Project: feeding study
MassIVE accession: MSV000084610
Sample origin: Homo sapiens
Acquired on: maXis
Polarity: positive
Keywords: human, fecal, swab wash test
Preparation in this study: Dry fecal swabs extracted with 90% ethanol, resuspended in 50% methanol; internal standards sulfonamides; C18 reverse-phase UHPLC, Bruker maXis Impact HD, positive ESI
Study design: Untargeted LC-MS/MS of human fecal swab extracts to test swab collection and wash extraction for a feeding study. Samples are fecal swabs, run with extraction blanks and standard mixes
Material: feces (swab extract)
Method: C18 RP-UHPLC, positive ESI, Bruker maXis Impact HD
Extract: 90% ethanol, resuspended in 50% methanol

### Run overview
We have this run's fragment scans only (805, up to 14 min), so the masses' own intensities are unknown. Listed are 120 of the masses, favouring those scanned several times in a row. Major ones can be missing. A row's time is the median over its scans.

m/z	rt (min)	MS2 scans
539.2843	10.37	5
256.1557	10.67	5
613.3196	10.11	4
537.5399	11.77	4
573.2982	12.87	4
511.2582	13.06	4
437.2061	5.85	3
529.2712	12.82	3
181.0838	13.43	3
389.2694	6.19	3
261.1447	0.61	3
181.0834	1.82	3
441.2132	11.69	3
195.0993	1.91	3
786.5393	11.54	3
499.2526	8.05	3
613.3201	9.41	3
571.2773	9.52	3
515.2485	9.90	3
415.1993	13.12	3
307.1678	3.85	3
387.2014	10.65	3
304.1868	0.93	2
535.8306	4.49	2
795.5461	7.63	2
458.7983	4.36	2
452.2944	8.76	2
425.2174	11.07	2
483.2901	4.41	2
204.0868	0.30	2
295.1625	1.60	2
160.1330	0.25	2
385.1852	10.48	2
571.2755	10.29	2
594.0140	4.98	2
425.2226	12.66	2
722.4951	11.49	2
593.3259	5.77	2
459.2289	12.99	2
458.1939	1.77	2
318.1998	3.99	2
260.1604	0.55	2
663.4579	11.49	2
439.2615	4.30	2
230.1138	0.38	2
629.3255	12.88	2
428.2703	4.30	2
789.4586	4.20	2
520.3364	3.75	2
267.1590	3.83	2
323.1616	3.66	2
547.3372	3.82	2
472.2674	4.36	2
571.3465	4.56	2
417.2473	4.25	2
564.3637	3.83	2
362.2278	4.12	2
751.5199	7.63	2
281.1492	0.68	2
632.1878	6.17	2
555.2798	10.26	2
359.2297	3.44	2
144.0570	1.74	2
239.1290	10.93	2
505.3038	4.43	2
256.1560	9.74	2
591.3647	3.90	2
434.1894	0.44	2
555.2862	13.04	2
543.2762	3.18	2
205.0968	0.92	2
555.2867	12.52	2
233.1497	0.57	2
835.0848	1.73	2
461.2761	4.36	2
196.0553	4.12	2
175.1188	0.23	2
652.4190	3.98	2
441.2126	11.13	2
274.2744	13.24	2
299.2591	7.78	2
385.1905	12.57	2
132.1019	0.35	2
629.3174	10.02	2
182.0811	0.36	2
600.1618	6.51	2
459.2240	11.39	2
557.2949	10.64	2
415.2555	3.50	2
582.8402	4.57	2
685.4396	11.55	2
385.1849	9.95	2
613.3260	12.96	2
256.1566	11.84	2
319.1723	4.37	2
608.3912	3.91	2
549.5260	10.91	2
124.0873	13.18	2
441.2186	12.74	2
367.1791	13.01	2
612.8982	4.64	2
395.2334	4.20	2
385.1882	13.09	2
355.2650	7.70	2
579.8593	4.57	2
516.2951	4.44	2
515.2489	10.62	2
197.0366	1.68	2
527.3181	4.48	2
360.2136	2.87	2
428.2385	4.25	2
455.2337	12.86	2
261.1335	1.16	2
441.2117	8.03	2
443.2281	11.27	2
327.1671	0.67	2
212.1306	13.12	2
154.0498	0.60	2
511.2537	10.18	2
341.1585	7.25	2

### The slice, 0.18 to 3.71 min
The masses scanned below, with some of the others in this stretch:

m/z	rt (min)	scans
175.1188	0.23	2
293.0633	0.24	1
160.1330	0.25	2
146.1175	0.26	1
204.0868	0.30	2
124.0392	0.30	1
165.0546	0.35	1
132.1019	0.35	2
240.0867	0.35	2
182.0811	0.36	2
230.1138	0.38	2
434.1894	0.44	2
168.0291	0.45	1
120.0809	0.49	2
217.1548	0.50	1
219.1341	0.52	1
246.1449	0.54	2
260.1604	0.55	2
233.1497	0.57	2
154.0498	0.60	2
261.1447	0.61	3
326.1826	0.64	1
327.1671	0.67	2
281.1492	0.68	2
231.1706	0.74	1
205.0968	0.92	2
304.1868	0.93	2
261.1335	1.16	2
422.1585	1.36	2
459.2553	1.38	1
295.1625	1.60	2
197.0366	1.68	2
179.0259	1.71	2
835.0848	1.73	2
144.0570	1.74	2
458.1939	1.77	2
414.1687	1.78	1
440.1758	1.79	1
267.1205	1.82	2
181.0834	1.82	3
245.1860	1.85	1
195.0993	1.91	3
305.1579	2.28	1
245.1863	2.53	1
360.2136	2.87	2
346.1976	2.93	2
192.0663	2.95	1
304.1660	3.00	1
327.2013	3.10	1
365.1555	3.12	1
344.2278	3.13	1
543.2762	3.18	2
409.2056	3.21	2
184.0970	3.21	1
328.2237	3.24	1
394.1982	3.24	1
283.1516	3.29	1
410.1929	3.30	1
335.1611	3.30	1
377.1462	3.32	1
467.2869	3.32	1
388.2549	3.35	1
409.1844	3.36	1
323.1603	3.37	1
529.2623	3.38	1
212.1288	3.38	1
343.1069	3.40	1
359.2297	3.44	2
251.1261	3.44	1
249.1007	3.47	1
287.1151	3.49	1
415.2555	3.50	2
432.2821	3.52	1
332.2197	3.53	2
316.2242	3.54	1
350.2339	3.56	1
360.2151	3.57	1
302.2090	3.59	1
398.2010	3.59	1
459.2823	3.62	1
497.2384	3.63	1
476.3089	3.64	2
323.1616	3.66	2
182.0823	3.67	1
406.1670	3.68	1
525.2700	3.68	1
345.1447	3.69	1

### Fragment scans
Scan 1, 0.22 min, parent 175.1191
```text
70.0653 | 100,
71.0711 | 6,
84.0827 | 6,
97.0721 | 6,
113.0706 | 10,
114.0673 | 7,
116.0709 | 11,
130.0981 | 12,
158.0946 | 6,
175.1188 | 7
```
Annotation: Likely Arginine, NC(N)=NCCCC(N)C(=O)O (C6H14N4O2, [M+H]+).
Ranked candidates for C6H14N4O2 [M+H]+:
Arginine, NC(N)=NCCCC(N)C(=O)O (0.83)
not listed (0.17)
Peak assignments:
175.1188 C6H15N4O2+ (precursor)
130.0981 C5H12N3O+ (loss of CH3NO)
116.0709 C5H10NO2+ (loss of CH5N3)
114.0673 C4H8N3O+ (loss of C2H7NO)
113.0706 C5H9N2O+ (loss of CH6N2O)
70.0653 C4H8N+

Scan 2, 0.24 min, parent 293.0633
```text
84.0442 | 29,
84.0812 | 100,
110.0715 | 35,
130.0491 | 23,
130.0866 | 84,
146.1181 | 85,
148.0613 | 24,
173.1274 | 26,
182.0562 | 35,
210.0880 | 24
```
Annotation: Formula candidates: C10H17N2O4S2+ 0.11. Fragments with one fitting formula: 84.0812 C5H10N+.

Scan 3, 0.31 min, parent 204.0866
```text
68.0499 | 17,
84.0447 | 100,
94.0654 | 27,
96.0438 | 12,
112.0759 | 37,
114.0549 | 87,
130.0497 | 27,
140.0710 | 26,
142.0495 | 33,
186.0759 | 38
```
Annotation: Ion formula C8H14NO5+; adduct and structure open. Likely class: Carboxylic acids and derivatives.
Peak assignments:
186.0759 C8H12NO4+ (loss of H2O)
142.0495 C6H8NO3+ (loss of C2H6O2)
140.0710 C7H10NO2+ (loss of CH2O2 + H2O)
130.0497 C5H8NO3+ (loss of C3H6O2)
114.0549 C5H8NO2+ (loss of C3H6O3)
112.0759 C6H10NO+ (loss of C2H4O4)
96.0438 C5H6NO+
94.0654 C6H8N+
84.0447 C4H6NO+
68.0499 C4H6N+

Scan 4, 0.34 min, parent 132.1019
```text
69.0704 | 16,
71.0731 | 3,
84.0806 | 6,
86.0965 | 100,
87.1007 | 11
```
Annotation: Ion C6H14NO2+, likely [M+H]+ of C6H13NO2; structure open. Likely class: Carboxylic acids and derivatives.
Ranked candidates for C6H13NO2 [M+H]+:
Isoleucine, CCC(C)C(N)C(=O)O (0.18)
Leucine, CC(C)CC(N)C(=O)O (0.08)
Norleucine, CCCCC(N)C(=O)O (0.05)
not listed (0.69)
Peak assignments:
86.0965 C5H12N+ (loss of CH2O2)
84.0806 C5H10N+ (loss of CH4O2)
69.0704 C5H9+ (loss of CH5NO2)

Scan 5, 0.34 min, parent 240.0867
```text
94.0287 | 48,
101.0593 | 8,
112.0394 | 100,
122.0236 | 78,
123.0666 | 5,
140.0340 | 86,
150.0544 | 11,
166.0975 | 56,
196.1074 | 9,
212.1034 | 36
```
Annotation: Ion C11H14NO5+, likely [M+H]+ of C11H13NO5; structure open. Likely class: Pyridines and derivatives.
Peak assignments:
150.0544 C8H8NO2+ (loss of C3H6O3)
140.0340 C6H6NO3+
122.0236 C6H4NO2+
112.0394 C5H6NO2+
101.0593 C5H9O2+
94.0287 C5H4NO+

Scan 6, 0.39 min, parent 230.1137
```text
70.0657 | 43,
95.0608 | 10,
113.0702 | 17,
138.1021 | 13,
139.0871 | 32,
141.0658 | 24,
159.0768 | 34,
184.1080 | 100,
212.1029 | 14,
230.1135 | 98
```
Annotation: Ion formula C9H16N3O4+; adduct and structure open.
Peak assignments:
230.1135 C9H16N3O4+ (precursor)
212.1029 C9H14N3O3+ (loss of H2O)
184.1080 C8H14N3O2+ (loss of CH2O2)
159.0768 C6H11N2O3+ (loss of C3H5NO)
141.0658 C6H9N2O2+ (loss of C3H7NO2)
139.0871 C7H11N2O+ (loss of C2H5NO3)
138.1021 C7H12N3+ (loss of C2H4O4)
113.0702 C5H9N2O+
95.0608 C5H7N2+
70.0657 C4H8N+

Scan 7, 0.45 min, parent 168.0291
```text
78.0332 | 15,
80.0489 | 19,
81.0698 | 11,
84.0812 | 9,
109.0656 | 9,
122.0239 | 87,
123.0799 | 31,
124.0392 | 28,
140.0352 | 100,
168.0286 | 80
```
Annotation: Ion C7H6NO4+, likely [M+H]+ of C7H5NO4; structure open.
Ranked candidates for C7H5NO4 [M+H]+:
Dinicotinic acid, O=C(O)c1cncc(C(=O)O)c1 (0.41)
Lutidinic acid, O=C(O)c1ccnc(C(=O)O)c1 (0.15)
Cinchomeronic acid, O=C(O)c1ccncc1C(=O)O (0.04)
isocinchomeronic acid, O=C(O)c1ccc(C(=O)O)nc1 (0.03)
not listed (0.37)
Peak assignments:
168.0286 C7H6NO4+ (precursor)
140.0352 C6H6NO3+ (loss of CO)
124.0392 C6H6NO2+ (loss of CO2)
122.0239 C6H4NO2+ (loss of CH2O2)
80.0489 C5H6N+ (loss of C2O4)
78.0332 C5H4N+ (loss of C2H2O4)

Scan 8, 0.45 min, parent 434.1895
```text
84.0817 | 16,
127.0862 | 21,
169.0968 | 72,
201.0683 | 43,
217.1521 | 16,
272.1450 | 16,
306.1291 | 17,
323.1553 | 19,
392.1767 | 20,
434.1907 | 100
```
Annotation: Ion C17H32N5O4S2+, likely [M+H]+ of C17H31N5O4S2; structure open. This scan alone may not settle the call.
Peak assignments:
434.1907 C17H32N5O4S2+ (precursor)
392.1767 C15H30N5O3S2+ (loss of C2H2O)
169.0968 C8H13N2O2+
127.0862 C6H11N2O+
84.0817 C5H10N+

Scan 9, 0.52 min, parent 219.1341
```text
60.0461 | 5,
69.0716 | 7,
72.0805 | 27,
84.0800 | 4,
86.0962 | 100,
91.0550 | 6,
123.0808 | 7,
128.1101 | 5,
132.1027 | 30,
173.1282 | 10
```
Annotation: Ion C9H19N2O4+, likely [M+H]+ of C9H18N2O4; structure open.
Peak assignments:
173.1282 C8H17N2O2+ (loss of CH2O2)
132.1027 C6H14NO2+ (loss of C3H5NO2)
123.0808 C8H11O+
91.0550 C7H7+
86.0962 C5H12N+
84.0800 C5H10N+
72.0805 C4H10N+

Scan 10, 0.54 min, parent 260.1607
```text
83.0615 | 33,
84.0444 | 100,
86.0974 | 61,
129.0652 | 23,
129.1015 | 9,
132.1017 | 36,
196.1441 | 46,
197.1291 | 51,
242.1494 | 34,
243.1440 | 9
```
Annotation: [M+H]+ of C11H21N3O4; a weak lead is Gln-Leu, CC(C)CC(NC(=O)C(N)CCC(N)=O)C(=O)O or something close to it. Likely class: Carboxylic acids and derivatives.
Peak assignments:
242.1494 C11H20N3O3+ (loss of H2O)
197.1291 C10H17N2O2+ (loss of CH5NO2)
196.1441 C10H18N3O+ (loss of CH2O2 + H2O)
132.1017 C6H14NO2+
129.1015 C6H13N2O+
129.0652 C5H9N2O2+
86.0974 C5H12N+
84.0444 C4H6NO+
83.0615 C4H7N2+

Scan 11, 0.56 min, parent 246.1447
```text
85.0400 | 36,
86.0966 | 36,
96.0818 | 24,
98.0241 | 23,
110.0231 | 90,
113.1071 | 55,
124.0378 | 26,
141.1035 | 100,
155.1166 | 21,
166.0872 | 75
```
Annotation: [M+H]+ of C10H19N3O4; a weak lead is Asn-Leu, CC(C)CC(NC(=O)C(N)CC(N)=O)C(=O)O or something close to it.
Peak assignments:
166.0872 C9H12NO2+
155.1166 C8H15N2O+ (loss of C2H5NO3)
141.1035 C7H13N2O+
113.1071 C6H13N2+
110.0231 C5H4NO2+
98.0241 C4H4NO2+
96.0818 C6H10N+
86.0966 C5H12N+
85.0400 C3H5N2O+

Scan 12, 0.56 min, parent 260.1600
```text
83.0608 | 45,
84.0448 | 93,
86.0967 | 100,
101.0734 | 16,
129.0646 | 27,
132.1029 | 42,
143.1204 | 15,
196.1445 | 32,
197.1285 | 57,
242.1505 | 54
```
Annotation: Ion C11H22N3O4+, likely [M+H]+ of C11H21N3O4; structure open. Likely class: Carboxylic acids and derivatives.
Ranked candidates for C11H21N3O4 [M+H]+:
Gln-Ile, CCC(C)C(NC(=O)C(N)CCC(N)=O)C(=O)O (0.10)
Gln-Leu, CC(C)CC(NC(=O)C(N)CCC(N)=O)C(=O)O (0.06)
not listed (0.84)
Peak assignments:
242.1505 C11H20N3O3+ (loss of H2O)
197.1285 C10H17N2O2+ (loss of CH5NO2)
196.1445 C10H18N3O+ (loss of CH2O2 + H2O)
132.1029 C6H14NO2+
129.0646 C5H9N2O2+
86.0967 C5H12N+
84.0448 C4H6NO+
83.0608 C4H7N2+

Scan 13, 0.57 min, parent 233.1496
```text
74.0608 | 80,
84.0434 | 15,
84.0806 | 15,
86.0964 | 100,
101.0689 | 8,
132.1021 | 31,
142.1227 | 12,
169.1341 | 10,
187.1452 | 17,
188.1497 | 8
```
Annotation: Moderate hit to Threonylleucine, CC(C)CC(NC(=O)C(N)C(C)O)C(=O)O; C10H20N2O4 as [M+H]+. The formula is firmer than the structure. The isomer Thr-Ile (CCC(C)C(NC(=O)C(N)C(C)O)C(=O)O) fits about as well.
Peak assignments:
187.1452 C9H19N2O2+ (loss of CH2O2)
169.1341 C9H17N2O+ (loss of CH2O2 + H2O)
142.1227 C8H16NO+ (loss of C2H5NO3)
132.1021 C6H14NO2+
86.0964 C5H12N+
84.0806 C5H10N+
84.0434 C4H6NO+
74.0608 C3H8NO+

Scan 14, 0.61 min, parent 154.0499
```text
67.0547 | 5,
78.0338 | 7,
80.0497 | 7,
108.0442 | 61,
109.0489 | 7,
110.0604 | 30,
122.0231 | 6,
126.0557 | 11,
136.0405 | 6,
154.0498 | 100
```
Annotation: Ion C7H8NO3+, likely [M+H]+ of C7H7NO3; structure open. Likely class: Pyridines and derivatives.
Ranked candidates for C7H7NO3 [M+H]+:
1-Methyl-6-oxo-1,6-dihydropyridine-3-carboxylic acid, Cn1cc(C(=O)O)ccc1=O (0.18)
not listed (0.82)
Peak assignments:
154.0498 C7H8NO3+ (precursor)
136.0405 C7H6NO2+ (loss of H2O)
126.0557 C6H8NO2+ (loss of CO)
122.0231 C6H4NO2+ (loss of CH4O)
110.0604 C6H8NO+ (loss of CO2)
108.0442 C6H6NO+ (loss of CH2O2)
80.0497 C5H6N+ (loss of C2H2O3)
78.0338 C5H4N+ (loss of C2H4O3)
67.0547 C5H7+ (loss of C2HNO3)

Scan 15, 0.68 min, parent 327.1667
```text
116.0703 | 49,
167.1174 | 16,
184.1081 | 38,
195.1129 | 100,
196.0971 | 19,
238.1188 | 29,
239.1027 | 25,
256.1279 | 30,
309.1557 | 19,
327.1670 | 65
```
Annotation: Ion C14H23N4O5+, likely [M+H]+ of C14H22N4O5; structure open.
Ranked candidates for C14H22N4O5 [M+H]+:
Pro-Asn-Pro, NC(=O)CC(NC(=O)C1CCCN1)C(=O)N1CCCC1C(=O)O (0.05)
Asn-Pro-Pro, NC(=O)CC(N)C(=O)N1CCCC1C(=O)N1CCCC1C(=O)O (0.05)
not listed (0.90)
Peak assignments:
327.1670 C14H23N4O5+ (precursor)
309.1557 C14H21N4O4+ (loss of H2O)
256.1279 C11H18N3O4+ (loss of C3H5NO)
239.1027 C11H15N2O4+ (loss of C3H8N2O)
238.1188 C11H16N3O3+ (loss of C3H7NO2)
196.0971 C10H14NO3+
195.1129 C10H15N2O2+
184.1081 C8H14N3O2+
167.1174 C9H15N2O+
116.0703 C5H10NO2+

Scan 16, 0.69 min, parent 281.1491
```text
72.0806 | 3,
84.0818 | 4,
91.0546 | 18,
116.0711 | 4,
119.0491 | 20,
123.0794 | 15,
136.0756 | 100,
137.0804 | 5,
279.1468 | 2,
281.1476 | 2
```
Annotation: Ion C14H21N2O4+, likely [M+H]+ of C14H20N2O4; structure open.
Ranked candidates for C14H20N2O4 [M+H]+:
CCCC(N)C(=O)NC(Cc1ccc(O)cc1)C(=O)O (0.11)
Tyrosyl-Valine, CC(C)C(NC(=O)C(N)Cc1ccc(O)cc1)C(=O)O (0.05)
CCC(CN)C(=O)NC(Cc1ccc(O)cc1)C(=O)O (0.03)
not listed (0.81)
Peak assignments:
281.1476 C14H21N2O4+ (precursor)
136.0756 C8H10NO+
123.0794 C8H11O+
119.0491 C8H7O+
116.0711 C5H10NO2+
91.0546 C7H7+

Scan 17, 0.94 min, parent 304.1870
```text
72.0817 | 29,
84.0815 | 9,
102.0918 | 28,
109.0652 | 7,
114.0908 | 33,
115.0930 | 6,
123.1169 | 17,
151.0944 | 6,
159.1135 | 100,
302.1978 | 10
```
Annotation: [M+H]+ of C13H25N3O5; a weak lead is Ser-Val-Val, CC(C)C(NC(=O)C(NC(=O)C(N)CO)C(C)C)C(=O)O or something close to it. This scan alone may not settle the call.
Peak assignments:
159.1135 C7H15N2O2+
123.1169 C9H15+
114.0908 C6H12NO+
109.0652 C7H9O+
102.0918 C5H12NO+
84.0815 C5H10N+
72.0817 C4H10N+

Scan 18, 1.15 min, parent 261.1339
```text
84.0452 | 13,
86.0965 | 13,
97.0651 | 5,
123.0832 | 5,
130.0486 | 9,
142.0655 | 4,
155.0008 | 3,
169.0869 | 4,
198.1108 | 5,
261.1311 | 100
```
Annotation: Fragments with one fitting formula: 142.0655 C10H8N+, 86.0965 C5H12N+, 84.0452 C4H6NO+.

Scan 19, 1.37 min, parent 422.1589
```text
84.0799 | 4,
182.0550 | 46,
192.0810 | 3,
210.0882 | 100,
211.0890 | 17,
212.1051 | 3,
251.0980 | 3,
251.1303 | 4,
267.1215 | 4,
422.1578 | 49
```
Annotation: Ion C19H25ClN5O4+, likely [M+H]+ of C19H24ClN5O4; structure open. Likely class: Diazinanes.
Ranked candidates for C19H24ClN5O4 [M+H]+:
O=c1n(CCCN2CCN(c3ccc(O)c(Cl)c3)CC2)nc2n1C=CC(O)C2O (0.50)
not listed (0.50)
Peak assignments:
422.1578 C19H25ClN5O4+ (precursor)
267.1215 C9H20ClN4O3+
182.0550 C7H8N3O3+

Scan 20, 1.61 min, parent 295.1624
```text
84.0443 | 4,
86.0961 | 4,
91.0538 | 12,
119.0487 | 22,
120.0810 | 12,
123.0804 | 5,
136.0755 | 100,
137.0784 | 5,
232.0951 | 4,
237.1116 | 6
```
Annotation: Ion C15H23N2O4+, likely [M+H]+ of C15H22N2O4; structure open.
Ranked candidates for C15H22N2O4 [M+H]+:
H-Tyr-Ile-OH, CCC(C)C(NC(=O)C(N)Cc1ccc(O)cc1)C(=O)O (0.14)
H-Tyr-Leu-OH, CC(C)CC(NC(=O)C(N)Cc1ccc(O)cc1)C(=O)O (0.13)
not listed (0.73)
Peak assignments:
237.1116 C13H17O4+ (loss of C2H6N2)
232.0951 C13H14NO3+
136.0755 C8H10NO+
123.0804 C8H11O+
120.0810 C8H10N+
119.0487 C8H7O+
91.0538 C7H7+
84.0443 C4H6NO+

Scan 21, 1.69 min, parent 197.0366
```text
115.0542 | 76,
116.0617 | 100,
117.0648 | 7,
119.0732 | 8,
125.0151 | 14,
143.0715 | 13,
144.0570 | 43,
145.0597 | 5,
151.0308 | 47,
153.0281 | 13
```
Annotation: Ion C10H10ClO2+, likely [M+H]+ of C10H9ClO2; structure open.
Peak assignments:
151.0308 C9H8Cl+ (loss of CH2O2)
125.0151 C7H6Cl+ (loss of C3H4O2)
115.0542 C9H7+ (loss of CH3ClO2)

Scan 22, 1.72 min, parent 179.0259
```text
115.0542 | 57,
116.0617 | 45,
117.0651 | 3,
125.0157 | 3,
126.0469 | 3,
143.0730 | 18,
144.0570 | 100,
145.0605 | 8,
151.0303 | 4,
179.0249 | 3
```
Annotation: Comes out with scan 21, and the two masses fit one molecule, C10H9ClO2, as [M+H]+ there and [M+H-H2O]+ here. So this ion is probably C10H8ClO+.
Ranked candidates for C10H7ClO [M+H]+:
4-chloronaphthalen-1-ol, Oc1ccc(Cl)c2ccccc12 (0.07)
2-Chloro-6-naphthol, Oc1ccc2cc(Cl)ccc2c1 (0.04)
not listed (0.89)
Peak assignments:
179.0249 C10H8ClO+ (precursor)
115.0542 C9H7+ (loss of CHClO)

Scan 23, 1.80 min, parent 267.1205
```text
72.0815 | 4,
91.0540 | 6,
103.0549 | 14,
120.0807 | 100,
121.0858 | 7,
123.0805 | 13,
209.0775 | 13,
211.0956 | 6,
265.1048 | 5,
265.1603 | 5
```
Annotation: Formula candidates: C10H23N2O2S2+ 0.09. Fragments with one fitting formula: 103.0549 C8H7+.

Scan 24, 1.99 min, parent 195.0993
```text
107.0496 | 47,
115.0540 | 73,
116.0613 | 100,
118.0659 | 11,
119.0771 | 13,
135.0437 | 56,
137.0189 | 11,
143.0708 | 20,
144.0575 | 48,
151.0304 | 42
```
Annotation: Fragments with one fitting formula: 118.0659 C8H8N+.

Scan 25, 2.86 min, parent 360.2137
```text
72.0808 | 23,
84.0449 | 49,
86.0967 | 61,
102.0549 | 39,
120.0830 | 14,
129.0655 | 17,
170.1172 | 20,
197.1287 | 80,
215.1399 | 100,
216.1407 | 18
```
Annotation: [M+H]+ of C16H29N3O6; a weak lead is Glu-Ile-Val, CCC(C)C(NC(=O)C(N)CCC(=O)O)C(=O)NC(C(=O)O)C(C)C or something close to it.
Ranked candidates for C16H29N3O6 [M+H]+:
Glu-Ile-Val, CCC(C)C(NC(=O)C(N)CCC(=O)O)C(=O)NC(C(=O)O)C(C)C (0.34)
Glu-Leu-Val, CC(C)CC(NC(=O)C(N)CCC(=O)O)C(=O)NC(C(=O)O)C(C)C (0.09)
not listed (0.57)
Peak assignments:
215.1399 C10H19N2O3+
197.1287 C10H17N2O2+
170.1172 C9H16NO2+
129.0655 C5H9N2O2+
102.0549 C4H8NO2+
86.0967 C5H12N+
84.0449 C4H6NO+
72.0808 C4H10N+

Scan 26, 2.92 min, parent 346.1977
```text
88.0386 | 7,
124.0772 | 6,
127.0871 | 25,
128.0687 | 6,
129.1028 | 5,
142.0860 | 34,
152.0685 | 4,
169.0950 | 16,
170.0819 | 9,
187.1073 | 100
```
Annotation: [M+H]+ of C15H27N3O6; a weak lead is Asp-Val-Leu, CC(C)CC(NC(=O)C(NC(=O)C(N)CC(=O)O)C(C)C)C(=O)O or something close to it. Likely class: Polypeptides.
Ranked candidates for C15H27N3O6 [M+H]+:
Asp-Val-Leu, CC(C)CC(NC(=O)C(NC(=O)C(N)CC(=O)O)C(C)C)C(=O)O (0.17)
Asp-Val-Ile, CCC(C)C(NC(=O)C(NC(=O)C(N)CC(=O)O)C(C)C)C(=O)O (0.08)
not listed (0.75)
Peak assignments:
187.1073 C8H15N2O3+
170.0819 C8H12NO3+
142.0860 C7H12NO2+
129.1028 C6H13N2O+
127.0871 C6H11N2O+
124.0772 C7H10NO+
88.0386 C3H6NO2+

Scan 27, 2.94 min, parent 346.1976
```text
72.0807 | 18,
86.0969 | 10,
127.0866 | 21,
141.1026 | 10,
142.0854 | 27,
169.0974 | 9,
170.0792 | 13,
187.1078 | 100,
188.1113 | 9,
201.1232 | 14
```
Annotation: [M+H]+ of C15H27N3O6; a weak lead is Asp-Val-Leu, CC(C)CC(NC(=O)C(NC(=O)C(N)CC(=O)O)C(C)C)C(=O)O or something close to it.
Ranked candidates for C15H27N3O6 [M+H]+:
Asp-Val-Leu, CC(C)CC(NC(=O)C(NC(=O)C(N)CC(=O)O)C(C)C)C(=O)O (0.17)
Asp-Val-Ile, CCC(C)C(NC(=O)C(NC(=O)C(N)CC(=O)O)C(C)C)C(=O)O (0.08)
not listed (0.75)
Peak assignments:
201.1232 C9H17N2O3+
187.1078 C8H15N2O3+
169.0974 C8H13N2O2+
142.0854 C7H12NO2+
141.1026 C7H13N2O+
127.0866 C6H11N2O+
86.0969 C5H12N+
72.0807 C4H10N+

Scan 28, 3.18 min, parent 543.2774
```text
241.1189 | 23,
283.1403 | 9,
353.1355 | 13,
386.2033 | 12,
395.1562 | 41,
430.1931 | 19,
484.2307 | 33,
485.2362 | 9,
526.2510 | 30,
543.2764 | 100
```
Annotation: Formula candidates: C26H40N4NaO7+ 0.14. Losses from the precursor: NH3 to 526.2510.

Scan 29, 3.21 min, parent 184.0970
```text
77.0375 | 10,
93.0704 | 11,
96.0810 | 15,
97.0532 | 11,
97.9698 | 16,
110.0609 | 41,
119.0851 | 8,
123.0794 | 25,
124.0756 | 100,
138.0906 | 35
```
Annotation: Ion C9H14NO3+, likely [M+H]+ of C9H13NO3; structure open.
Peak assignments:
138.0906 C8H12NO+ (loss of CH2O2)
124.0756 C7H10NO+ (loss of C2H4O2)
123.0794 C8H11O+ (loss of CH3NO2)
110.0609 C6H8NO+ (loss of C3H6O2)
96.0810 C6H10N+ (loss of C3H4O3)
93.0704 C7H9+ (loss of C2H5NO3)
77.0375 C6H5+

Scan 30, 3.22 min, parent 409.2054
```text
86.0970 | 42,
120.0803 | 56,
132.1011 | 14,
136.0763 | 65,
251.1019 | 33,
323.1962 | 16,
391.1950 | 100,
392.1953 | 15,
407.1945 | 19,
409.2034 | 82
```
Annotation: Formula candidates: C19H29N4O6+ 0.09. Losses from the precursor: H2O to 391.1950. Fragments with one fitting formula: 86.0970 C5H12N+.

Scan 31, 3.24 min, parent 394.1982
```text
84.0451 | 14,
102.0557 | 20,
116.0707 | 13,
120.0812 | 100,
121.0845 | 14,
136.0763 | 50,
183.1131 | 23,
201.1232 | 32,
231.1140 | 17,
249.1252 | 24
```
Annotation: [M+H]+ of C19H27N3O6: Glu-Val-Phe, CC(C)C(NC(=O)C(N)CCC(=O)O)C(=O)NC(Cc1ccccc1)C(=O)O, or an isomer much like it.
Ranked candidates for C19H27N3O6 [M+H]+:
Glu-Val-Phe, CC(C)C(NC(=O)C(N)CCC(=O)O)C(=O)NC(Cc1ccccc1)C(=O)O (0.09)
Glu-Phe-Val, CC(C)C(NC(=O)C(Cc1ccccc1)NC(=O)C(N)CCC(=O)O)C(=O)O (0.09)
not listed (0.82)
Peak assignments:
231.1140 C13H15N2O2+
201.1232 C9H17N2O3+
183.1131 C9H15N2O2+
136.0763 C8H10NO+
120.0812 C8H10N+
116.0707 C5H10NO2+
102.0557 C4H8NO2+
84.0451 C4H6NO+

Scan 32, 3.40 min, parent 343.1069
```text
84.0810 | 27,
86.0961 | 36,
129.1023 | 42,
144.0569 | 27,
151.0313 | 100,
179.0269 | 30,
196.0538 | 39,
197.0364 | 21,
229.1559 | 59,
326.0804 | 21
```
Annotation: Losses from the precursor: NH3 to 326.0804. Fragments with one fitting formula: 86.0961 C5H12N+, 84.0810 C5H10N+.

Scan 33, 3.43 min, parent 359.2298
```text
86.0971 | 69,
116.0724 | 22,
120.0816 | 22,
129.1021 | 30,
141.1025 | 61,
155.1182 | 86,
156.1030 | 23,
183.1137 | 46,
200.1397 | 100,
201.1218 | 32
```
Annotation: Ion C16H31N4O5+, likely [M+H]+ of C16H30N4O5; structure open.
Peak assignments:
201.1218 C9H17N2O3+
200.1397 C9H18N3O2+
183.1137 C9H15N2O2+
156.1030 C8H14NO2+
155.1182 C8H15N2O+
141.1025 C7H13N2O+
129.1021 C6H13N2O+
120.0816 C8H10N+
86.0971 C5H12N+

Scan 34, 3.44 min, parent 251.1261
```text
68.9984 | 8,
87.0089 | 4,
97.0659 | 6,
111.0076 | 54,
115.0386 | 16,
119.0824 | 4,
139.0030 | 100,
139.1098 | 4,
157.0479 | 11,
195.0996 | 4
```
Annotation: Formula candidates: C14H19O4+ 0.22.

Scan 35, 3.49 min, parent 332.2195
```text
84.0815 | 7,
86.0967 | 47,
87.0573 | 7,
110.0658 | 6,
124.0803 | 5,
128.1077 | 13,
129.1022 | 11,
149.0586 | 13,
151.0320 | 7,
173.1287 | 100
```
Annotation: Ion C15H30N3O5+, likely [M+H]+ of C15H29N3O5; structure open. This scan alone may not settle the call.
Ranked candidates for C15H29N3O5 [M+H]+:
Ser-Ile-Ile, CCC(C)C(NC(=O)C(NC(=O)C(N)CO)C(C)CC)C(=O)O (0.17)
Ser-Leu-Leu, CC(C)CC(NC(=O)C(CC(C)C)NC(=O)C(N)CO)C(=O)O (0.06)
Ser-Ile-Leu, CCC(C)C(NC(=O)C(N)CO)C(=O)NC(CC(C)C)C(=O)O (0.06)
Thr-Val-Leu, CC(C)CC(NC(=O)C(NC(=O)C(N)C(C)O)C(C)C)C(=O)O (0.05)
Thr-Val-Ile, CCC(C)C(NC(=O)C(NC(=O)C(N)C(C)O)C(C)C)C(=O)O (0.05)
not listed (0.61)
Peak assignments:
173.1287 C8H17N2O2+
129.1022 C6H13N2O+
128.1077 C7H14NO+
86.0967 C5H12N+
84.0815 C5H10N+

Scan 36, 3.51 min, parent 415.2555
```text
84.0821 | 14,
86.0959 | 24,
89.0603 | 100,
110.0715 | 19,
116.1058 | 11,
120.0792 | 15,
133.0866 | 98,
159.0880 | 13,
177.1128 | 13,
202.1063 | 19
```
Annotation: Fragments with one fitting formula: 89.0603 C4H9O2+, 86.0959 C5H12N+, 84.0821 C5H10N+.

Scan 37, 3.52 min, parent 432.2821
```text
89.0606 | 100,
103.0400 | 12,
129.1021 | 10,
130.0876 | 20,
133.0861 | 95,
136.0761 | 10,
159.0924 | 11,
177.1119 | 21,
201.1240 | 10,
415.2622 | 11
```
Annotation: Ion formula C18H42NO10+; adduct and structure open. This ion alone may not settle the call.
Peak assignments:
177.1119 C8H17O4+
133.0861 C6H13O3+
103.0400 C4H7O3+
89.0606 C4H9O2+

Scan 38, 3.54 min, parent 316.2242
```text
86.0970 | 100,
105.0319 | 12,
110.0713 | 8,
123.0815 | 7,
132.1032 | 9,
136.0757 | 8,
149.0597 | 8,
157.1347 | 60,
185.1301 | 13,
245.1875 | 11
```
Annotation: Ion C15H30N3O4+, likely [M+H]+ of C15H29N3O4; structure open.
Peak assignments:
245.1875 C12H25N2O3+ (loss of C3H5NO)
185.1301 C9H17N2O2+
157.1347 C8H17N2O+
149.0597 C9H9O2+
136.0757 C8H10NO+
132.1032 C6H14NO2+
123.0815 C8H11O+
110.0713 C5H8N3+
86.0970 C5H12N+

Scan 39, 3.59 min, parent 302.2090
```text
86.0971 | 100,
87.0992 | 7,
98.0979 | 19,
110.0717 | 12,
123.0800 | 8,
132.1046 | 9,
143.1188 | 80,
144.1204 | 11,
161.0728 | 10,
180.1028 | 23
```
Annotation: Ion C14H28N3O4+, likely [M+H]+ of C14H27N3O4; structure open.
Ranked candidates for C14H27N3O4 [M+H]+:
Gly-Ile-Ile, CCC(C)C(NC(=O)C(NC(=O)CN)C(C)CC)C(=O)O (0.07)
Gly-Leu-Ile, CCC(C)C(NC(=O)C(CC(C)C)NC(=O)CN)C(=O)O (0.04)
Gly-Ile-Leu, CCC(C)C(NC(=O)CN)C(=O)NC(CC(C)C)C(=O)O (0.03)
not listed (0.86)
Peak assignments:
143.1188 C7H15N2O+
123.0800 C8H11O+
110.0717 C5H8N3+
98.0979 C6H12N+
86.0971 C5H12N+

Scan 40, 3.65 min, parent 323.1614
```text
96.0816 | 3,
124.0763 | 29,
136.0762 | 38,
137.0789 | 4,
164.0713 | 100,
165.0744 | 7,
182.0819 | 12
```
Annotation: Tentative composition C16H23N2O5+.
Peak assignments:
182.0819 C9H12NO3+
164.0713 C9H10NO2+
136.0762 C8H10NO+
124.0763 C7H10NO+

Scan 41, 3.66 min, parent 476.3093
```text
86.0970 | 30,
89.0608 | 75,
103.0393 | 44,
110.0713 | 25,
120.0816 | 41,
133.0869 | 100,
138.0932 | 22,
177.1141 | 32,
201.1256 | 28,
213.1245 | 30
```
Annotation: Tentative composition C20H46NO11+.
Peak assignments:
201.1256 C14H17O+
133.0869 C6H13O3+
103.0393 C4H7O3+
89.0608 C4H9O2+

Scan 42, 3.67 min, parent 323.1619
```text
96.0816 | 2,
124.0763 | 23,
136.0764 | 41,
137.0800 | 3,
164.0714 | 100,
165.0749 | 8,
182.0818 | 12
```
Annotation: Tentative composition C16H23N2O5+.
Peak assignments:
182.0818 C9H12NO3+
164.0714 C9H10NO2+
136.0764 C8H10NO+
124.0763 C7H10NO+

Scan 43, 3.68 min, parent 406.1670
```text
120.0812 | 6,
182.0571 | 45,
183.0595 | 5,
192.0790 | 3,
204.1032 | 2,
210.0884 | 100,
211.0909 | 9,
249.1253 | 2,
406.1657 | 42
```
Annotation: Tentative composition C19H25ClN5O3+.
Peak assignments:
406.1657 C19H25ClN5O3+ (precursor)
120.0812 C8H10N+

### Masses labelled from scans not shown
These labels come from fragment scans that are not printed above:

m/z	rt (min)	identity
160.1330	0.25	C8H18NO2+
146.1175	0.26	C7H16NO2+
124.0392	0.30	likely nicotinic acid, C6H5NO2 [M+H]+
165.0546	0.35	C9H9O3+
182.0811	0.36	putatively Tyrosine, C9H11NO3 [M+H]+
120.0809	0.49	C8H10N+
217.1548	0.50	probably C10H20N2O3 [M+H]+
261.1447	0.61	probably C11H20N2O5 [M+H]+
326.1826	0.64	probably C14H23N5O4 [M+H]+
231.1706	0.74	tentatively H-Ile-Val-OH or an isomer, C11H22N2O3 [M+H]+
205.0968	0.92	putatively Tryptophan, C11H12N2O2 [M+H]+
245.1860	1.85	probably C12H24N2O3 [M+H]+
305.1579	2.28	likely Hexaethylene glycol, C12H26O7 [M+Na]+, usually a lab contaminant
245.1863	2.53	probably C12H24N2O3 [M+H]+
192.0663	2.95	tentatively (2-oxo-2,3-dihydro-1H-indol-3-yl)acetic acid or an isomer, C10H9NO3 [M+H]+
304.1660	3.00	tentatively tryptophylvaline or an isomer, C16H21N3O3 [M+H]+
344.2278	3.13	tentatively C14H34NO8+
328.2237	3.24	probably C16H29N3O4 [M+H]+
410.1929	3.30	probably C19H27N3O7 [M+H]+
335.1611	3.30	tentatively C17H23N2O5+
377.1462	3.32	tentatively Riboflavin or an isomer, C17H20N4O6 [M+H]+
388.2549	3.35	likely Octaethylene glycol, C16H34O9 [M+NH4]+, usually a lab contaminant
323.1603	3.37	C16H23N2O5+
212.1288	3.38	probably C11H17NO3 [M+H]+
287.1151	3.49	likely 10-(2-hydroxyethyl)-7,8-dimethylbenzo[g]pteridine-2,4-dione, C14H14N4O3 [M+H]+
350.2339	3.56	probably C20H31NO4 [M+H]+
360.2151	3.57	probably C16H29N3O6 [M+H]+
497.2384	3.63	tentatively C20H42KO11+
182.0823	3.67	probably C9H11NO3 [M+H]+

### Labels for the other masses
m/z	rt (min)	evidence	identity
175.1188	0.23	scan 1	likely Arginine, C6H14N4O2 [M+H]+
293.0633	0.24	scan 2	unknown
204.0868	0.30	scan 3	C8H14NO5+
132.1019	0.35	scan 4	probably C6H13NO2 [M+H]+
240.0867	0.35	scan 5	probably C11H13NO5 [M+H]+
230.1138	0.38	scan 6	C9H16N3O4+
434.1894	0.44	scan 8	probably C17H31N5O4S2 [M+H]+
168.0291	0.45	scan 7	probably C7H5NO4 [M+H]+
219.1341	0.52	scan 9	probably C9H18N2O4 [M+H]+
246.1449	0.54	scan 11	tentatively Asn-Leu or an isomer, C10H19N3O4 [M+H]+
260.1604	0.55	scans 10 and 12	tentatively Gln-Leu or an isomer, C11H21N3O4 [M+H]+
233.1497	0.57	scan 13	tentatively Threonylleucine or an isomer, C10H20N2O4 [M+H]+
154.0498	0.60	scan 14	probably C7H7NO3 [M+H]+
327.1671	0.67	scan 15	probably C14H22N4O5 [M+H]+
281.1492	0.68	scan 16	probably C14H20N2O4 [M+H]+
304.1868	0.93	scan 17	tentatively Ser-Val-Val or an isomer, C13H25N3O5 [M+H]+
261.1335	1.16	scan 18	unknown
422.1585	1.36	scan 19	probably C19H24ClN5O4 [M+H]+
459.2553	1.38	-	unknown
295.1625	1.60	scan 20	probably C15H22N2O4 [M+H]+
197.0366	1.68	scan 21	probably C10H9ClO2 [M+H]+
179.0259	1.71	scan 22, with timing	probably [M+H-H2O]+ of the molecule that gives 197.0366 (C10H9ClO2)
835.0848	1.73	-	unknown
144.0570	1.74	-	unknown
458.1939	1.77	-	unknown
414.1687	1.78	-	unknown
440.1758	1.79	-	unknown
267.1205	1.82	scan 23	unknown
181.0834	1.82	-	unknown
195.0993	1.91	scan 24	unknown
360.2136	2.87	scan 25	tentatively Glu-Ile-Val or an isomer, C16H29N3O6 [M+H]+
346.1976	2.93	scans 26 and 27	tentatively Asp-Val-Leu or an isomer, C15H27N3O6 [M+H]+
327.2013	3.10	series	probably an ethoxylated polymer, in a series 44.026 Da apart in neutral mass
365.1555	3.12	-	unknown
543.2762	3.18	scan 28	unknown
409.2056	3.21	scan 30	unknown
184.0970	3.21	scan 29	probably C9H13NO3 [M+H]+
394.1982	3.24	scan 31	Glu-Val-Phe or an isomer, C19H27N3O6 [M+H]+
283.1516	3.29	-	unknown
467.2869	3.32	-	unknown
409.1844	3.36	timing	probably [M+K]+ of the molecule that gives 388.2549 (likely Octaethylene glycol), usually a lab contaminant
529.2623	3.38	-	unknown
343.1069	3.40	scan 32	unknown
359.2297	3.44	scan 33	probably C16H30N4O5 [M+H]+
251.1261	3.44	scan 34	unknown
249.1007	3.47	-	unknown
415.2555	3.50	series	probably an ethoxylated polymer, in a series 44.026 Da apart in neutral mass
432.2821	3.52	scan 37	probably C18H42NO10+
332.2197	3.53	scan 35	probably C15H29N3O5 [M+H]+
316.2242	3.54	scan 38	probably C15H29N3O4 [M+H]+
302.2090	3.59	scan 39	probably C14H27N3O4 [M+H]+
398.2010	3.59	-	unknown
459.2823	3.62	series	probably an ethoxylated polymer, in a series 44.026 Da apart in neutral mass
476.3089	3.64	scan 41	tentatively C20H46NO11+
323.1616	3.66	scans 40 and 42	tentatively C16H23N2O5+
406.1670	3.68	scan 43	tentatively C19H25ClN5O3+
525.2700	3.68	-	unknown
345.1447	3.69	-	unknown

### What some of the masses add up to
- At 1.68 min, 2 masses probably come from one molecule, C10H9ClO2: 197.0366 [M+H]+ and 179.0259 [M+H-H2O]+.
- At 3.35 min, 2 masses probably come from one molecule, likely Octaethylene glycol (C16H34O9), usually a lab contaminant: 388.2549 [M+NH4]+ and 409.1844 [M+K]+.